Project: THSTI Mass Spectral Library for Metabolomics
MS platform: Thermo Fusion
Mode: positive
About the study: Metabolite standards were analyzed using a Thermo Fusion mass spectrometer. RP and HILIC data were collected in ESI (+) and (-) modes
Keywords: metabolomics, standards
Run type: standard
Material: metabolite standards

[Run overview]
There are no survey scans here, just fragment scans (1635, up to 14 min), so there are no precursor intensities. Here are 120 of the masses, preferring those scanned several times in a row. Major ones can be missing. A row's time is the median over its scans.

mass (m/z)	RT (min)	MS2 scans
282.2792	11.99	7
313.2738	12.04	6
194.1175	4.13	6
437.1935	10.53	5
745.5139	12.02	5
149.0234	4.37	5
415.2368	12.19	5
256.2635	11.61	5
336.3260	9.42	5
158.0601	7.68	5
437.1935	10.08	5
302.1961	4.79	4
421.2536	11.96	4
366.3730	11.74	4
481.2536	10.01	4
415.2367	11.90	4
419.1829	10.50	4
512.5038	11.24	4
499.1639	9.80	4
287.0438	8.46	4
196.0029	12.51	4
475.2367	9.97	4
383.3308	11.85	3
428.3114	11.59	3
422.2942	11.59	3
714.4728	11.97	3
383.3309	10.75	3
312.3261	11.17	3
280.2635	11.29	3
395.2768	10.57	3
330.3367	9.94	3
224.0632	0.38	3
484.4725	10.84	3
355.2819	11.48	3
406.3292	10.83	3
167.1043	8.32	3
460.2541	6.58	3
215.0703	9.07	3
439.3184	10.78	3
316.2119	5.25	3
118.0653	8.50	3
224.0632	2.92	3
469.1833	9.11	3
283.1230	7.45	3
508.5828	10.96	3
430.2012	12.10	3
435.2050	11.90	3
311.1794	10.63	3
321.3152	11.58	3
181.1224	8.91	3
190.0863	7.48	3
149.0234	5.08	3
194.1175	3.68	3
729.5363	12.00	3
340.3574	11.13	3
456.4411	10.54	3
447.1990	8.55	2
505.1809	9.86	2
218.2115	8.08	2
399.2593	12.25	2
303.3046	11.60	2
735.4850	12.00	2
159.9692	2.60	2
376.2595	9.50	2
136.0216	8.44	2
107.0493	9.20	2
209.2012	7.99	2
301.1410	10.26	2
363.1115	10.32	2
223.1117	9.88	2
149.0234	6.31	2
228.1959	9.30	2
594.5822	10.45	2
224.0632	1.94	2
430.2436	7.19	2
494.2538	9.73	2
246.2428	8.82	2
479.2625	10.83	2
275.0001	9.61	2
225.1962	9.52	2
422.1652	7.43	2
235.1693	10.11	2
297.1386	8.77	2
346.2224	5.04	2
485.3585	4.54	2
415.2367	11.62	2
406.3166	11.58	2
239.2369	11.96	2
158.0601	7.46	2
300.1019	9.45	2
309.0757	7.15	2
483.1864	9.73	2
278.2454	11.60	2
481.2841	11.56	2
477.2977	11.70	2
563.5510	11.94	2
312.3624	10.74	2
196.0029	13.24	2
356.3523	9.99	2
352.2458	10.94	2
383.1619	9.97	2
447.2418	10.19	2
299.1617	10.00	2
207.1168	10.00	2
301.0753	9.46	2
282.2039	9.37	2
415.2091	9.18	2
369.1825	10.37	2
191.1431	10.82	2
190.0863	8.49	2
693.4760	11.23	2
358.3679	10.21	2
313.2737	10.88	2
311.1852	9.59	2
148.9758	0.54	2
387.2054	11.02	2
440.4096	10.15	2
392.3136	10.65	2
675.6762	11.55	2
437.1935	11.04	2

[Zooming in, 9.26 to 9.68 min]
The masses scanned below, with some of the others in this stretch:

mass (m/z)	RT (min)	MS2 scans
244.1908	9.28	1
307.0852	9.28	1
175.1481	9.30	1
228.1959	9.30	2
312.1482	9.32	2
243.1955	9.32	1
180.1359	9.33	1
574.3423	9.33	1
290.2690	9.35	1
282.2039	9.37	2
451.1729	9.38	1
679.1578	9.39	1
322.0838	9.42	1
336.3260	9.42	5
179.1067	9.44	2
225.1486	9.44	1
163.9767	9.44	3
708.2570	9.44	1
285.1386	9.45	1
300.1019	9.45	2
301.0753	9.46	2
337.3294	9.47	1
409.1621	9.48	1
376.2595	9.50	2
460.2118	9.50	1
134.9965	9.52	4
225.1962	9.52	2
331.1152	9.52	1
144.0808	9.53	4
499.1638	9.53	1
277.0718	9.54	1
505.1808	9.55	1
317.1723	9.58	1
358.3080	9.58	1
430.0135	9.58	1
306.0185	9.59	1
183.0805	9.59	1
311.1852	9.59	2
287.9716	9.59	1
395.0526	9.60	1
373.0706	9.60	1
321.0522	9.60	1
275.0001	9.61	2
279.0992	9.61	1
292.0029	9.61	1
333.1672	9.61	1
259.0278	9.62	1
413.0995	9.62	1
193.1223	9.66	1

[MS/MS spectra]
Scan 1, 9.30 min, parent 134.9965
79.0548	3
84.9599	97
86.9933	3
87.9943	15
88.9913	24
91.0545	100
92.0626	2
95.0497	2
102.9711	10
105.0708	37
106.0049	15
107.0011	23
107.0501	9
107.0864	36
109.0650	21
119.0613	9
Probably not a sample metabolite as such: calcium adduct ion, CaC2H7O4+. This scan alone may not settle the call. Estimated probability 0.91.

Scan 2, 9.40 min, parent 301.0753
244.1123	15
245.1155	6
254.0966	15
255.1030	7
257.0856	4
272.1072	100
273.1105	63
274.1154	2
Ion formula C18H15NaOP+; adduct and structure open. This ion alone may not settle the call. Some main peaks are unassigned, so the spectrum may be mixed.

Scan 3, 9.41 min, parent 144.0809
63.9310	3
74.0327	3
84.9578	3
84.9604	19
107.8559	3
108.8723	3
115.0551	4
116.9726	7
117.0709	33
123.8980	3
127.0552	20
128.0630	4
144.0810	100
Best ion formula, uncertain: C10H10N+. This spectrum alone may not be enough to confirm it. Estimated probability 0.79.

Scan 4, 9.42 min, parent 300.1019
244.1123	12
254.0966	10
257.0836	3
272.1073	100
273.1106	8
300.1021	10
Ion C20H14NO2+, likely [M+H]+ of C20H13NO2; structure open. Estimated probability 0.73.

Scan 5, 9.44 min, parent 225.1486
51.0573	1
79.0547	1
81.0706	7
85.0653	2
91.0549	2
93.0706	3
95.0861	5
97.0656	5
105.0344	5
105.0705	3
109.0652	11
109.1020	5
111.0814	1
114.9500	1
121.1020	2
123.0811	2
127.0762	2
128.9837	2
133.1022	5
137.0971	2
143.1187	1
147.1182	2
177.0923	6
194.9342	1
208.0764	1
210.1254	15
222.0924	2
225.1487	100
Fragment formulas: 109.0652 C7H9O+, 81.0706 C6H9+. Ion C13H21O3+, likely [M+H]+ of C13H20O3; structure open. Estimated probability 0.94.

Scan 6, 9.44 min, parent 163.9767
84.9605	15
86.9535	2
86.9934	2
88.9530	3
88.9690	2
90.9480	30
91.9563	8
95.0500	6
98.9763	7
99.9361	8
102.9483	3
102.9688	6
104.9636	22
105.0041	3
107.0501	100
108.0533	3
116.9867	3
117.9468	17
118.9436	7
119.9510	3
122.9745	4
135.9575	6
Likely inorganic or metal-containing ion. Estimated probability 0.80.

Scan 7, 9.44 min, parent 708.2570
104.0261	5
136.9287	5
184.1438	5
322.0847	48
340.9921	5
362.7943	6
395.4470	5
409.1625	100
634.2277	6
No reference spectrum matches. No confident formula.

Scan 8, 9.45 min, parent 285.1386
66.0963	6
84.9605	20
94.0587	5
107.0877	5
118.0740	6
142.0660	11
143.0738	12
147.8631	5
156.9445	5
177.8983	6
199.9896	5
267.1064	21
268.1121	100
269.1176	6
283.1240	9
Peaks explained: 268.1121 C20H14N+, 142.0660 C10H8N+. Ion C20H17N2+, likely [M+H]+ of C20H16N2; structure open. Estimated probability 0.81.
Chance of each structure for C20H16N2 [M+H]+:
- 1-(2-aminonaphthalen-1-yl)naphthalen-2-amine, Nc1ccc2ccccc2c1-c1c(N)ccc2ccccc12 0.35
- 1-(1-aminonaphthalen-2-yl)naphthalen-2-amine, Nc1ccc2ccccc2c1-c1ccc2ccccc2c1N 0.04
- none of these 0.61

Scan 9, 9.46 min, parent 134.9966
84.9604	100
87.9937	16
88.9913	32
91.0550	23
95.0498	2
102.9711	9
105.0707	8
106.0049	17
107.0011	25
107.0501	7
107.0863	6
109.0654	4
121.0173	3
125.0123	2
Probably not a sample metabolite as such: calcium adduct ion, CaC2H7O4+. Estimated probability 0.92.

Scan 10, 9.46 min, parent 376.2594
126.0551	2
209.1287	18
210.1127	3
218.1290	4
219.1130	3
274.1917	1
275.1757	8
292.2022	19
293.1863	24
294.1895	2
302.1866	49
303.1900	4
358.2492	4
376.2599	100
Ion formula C21H34N3O3+; adduct and structure open. Estimated probability 0.94.

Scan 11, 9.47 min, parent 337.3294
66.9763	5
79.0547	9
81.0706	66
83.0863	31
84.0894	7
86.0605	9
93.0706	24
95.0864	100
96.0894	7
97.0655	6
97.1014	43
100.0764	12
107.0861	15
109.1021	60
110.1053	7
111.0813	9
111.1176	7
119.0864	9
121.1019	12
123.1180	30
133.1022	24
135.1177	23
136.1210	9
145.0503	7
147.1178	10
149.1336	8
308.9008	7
Tentatively the lipid FA 22:2 amide (C22H41NO, [M+H]+). The selected precursor is its M+1 isotope peak. Estimated probability 0.67.

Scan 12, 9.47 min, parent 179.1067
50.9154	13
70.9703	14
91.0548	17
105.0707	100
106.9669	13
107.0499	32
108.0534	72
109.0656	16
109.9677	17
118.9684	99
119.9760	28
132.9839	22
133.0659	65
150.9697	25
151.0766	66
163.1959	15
Assigned product ions: 151.0766 C9H11O2+, 133.0659 C9H9O+, 105.0707 C8H9+. Ion C11H15O2+, likely [M+H]+ of C11H14O2; structure open. Some main peaks are unassigned, so the spectrum may be mixed.

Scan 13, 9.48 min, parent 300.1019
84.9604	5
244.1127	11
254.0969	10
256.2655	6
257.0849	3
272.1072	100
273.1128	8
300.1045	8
Ion formula C20H14NO2+; adduct and structure open. Estimated probability 0.97.

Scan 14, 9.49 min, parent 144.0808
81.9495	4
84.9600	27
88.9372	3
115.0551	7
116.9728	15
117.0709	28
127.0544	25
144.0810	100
Ion formula C10H10N+; adduct and structure open. Estimated probability 1.00.

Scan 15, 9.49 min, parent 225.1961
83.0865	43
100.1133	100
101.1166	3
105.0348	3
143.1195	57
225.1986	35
Tentatively Dicyclohexylurea, O=C(NC1CCCCC1)NC1CCCCC1 (C13H24N2O, [M+H]+). This spectrum alone may not be enough to confirm it. Estimated probability 0.57.
Chance of each structure for C13H24N2O [M+H]+:
- Dicyclohexylurea, O=C(NC1CCCCC1)NC1CCCCC1 0.57
- none of these 0.43

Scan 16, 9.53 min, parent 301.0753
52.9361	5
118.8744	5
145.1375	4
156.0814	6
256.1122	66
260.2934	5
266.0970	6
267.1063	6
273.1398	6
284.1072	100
Ion formula C18H15NaOP+; adduct and structure open. This ion alone may not settle the call. Some main peaks are unassigned, so the spectrum may be mixed.

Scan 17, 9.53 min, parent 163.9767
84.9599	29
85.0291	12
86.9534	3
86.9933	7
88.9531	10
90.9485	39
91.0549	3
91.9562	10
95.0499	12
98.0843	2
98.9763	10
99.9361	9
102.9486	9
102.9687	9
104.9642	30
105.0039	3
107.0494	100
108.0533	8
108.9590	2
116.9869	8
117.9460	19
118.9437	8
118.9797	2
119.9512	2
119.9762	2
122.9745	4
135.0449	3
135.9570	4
Likely inorganic or metal-containing ion. Estimated probability 0.80.

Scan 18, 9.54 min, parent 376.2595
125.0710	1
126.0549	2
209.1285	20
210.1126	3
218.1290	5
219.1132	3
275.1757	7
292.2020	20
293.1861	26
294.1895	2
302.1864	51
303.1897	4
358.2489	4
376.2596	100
Ion formula C21H34N3O3+; adduct and structure open. Estimated probability 0.93.

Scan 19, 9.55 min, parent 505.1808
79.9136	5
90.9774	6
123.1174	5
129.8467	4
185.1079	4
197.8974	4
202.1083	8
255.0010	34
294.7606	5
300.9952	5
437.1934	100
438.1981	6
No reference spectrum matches. Candidate ion formulas, none certain: C24H29N2O10+ 0.09. Low-mass fragments fit 123.1174 C9H15+.

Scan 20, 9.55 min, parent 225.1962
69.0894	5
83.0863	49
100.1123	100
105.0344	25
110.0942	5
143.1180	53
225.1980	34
C13H24N2O, seen as [M+H]+; assigned to Dicyclohexylurea, O=C(NC1CCCCC1)NC1CCCCC1. Estimated probability 0.96. Likely class: Organic carbonic acids and derivatives.
Chance of each structure for C13H24N2O [M+H]+:
- Dicyclohexylurea, O=C(NC1CCCCC1)NC1CCCCC1 0.96
- none of these 0.04

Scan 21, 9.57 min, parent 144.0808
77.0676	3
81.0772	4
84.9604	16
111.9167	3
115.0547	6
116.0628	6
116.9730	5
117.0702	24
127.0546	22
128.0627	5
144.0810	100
Assigned product ions: 127.0546 C10H7+, 117.0702 C9H9+, 115.0547 C9H7+. Ion formula C10H10N+; adduct and structure open. Estimated probability 1.00.

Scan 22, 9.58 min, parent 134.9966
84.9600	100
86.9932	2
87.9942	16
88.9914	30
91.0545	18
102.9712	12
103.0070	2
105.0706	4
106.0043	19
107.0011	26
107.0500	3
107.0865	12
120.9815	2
Probably not a sample metabolite as such: calcium adduct ion, CaC2H7O4+. Estimated probability 0.92.

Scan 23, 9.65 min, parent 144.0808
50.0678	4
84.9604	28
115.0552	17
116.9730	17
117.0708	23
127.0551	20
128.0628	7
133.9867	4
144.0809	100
Ion formula C10H10N+; adduct and structure open. Estimated probability 1.00.

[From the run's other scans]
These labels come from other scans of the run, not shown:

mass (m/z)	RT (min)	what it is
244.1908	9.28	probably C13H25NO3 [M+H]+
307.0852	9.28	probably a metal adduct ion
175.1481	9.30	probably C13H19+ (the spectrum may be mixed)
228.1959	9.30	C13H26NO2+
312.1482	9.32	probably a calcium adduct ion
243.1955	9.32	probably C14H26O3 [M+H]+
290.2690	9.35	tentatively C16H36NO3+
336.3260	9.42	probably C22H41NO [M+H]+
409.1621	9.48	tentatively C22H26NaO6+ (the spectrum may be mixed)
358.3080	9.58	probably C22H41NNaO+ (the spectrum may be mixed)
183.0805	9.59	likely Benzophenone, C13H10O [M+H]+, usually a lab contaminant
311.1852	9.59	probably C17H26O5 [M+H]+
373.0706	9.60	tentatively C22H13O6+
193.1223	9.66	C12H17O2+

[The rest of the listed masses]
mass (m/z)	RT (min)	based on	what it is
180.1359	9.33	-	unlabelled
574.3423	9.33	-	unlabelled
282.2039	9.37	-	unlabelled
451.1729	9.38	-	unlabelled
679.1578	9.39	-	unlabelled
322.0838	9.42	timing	probably [M+Na]+ of the molecule that gives 300.1019 (C20H13NO2)
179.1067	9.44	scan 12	probably C11H14O2 [M+H]+ (the spectrum may be mixed)
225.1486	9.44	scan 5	probably C13H20O3 [M+H]+
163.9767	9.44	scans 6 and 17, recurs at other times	probably an inorganic or metal-containing ion (perhaps background, or a peak's tail)
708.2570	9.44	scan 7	unlabelled
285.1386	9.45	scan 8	probably C20H16N2 [M+H]+
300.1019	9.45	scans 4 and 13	probably C20H13NO2 [M+H]+
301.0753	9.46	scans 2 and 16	probably C18H15NaOP+ (the spectrum may be mixed)
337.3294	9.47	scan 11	perhaps an isotope peak of C22H42NO+
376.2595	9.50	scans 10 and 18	C21H34N3O3+
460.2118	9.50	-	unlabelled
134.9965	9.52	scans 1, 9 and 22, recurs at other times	probably a calcium adduct ion (perhaps background, or a peak's tail)
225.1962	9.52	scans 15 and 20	Dicyclohexylurea, C13H24N2O [M+H]+, usually a lab contaminant
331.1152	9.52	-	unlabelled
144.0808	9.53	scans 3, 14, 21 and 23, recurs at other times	tentatively C10H10N+ (perhaps background, or a peak's tail)
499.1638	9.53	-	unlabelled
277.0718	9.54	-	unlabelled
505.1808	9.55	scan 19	unlabelled
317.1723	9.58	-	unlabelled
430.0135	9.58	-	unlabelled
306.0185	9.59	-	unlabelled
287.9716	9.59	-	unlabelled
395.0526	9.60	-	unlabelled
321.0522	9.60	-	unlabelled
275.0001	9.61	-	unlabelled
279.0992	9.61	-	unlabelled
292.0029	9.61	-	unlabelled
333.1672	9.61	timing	probably [M+Na]+ of the molecule that gives 311.1852 (C17H26O5)
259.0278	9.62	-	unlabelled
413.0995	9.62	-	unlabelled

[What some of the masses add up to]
- At 9.45 min, 2 masses probably come from one molecule, C20H13NO2: 300.1019 [M+H]+ and 322.0838 [M+Na]+.
- At 9.59 min, 2 masses probably come from one molecule, C17H26O5: 311.1852 [M+H]+ and 333.1672 [M+Na]+.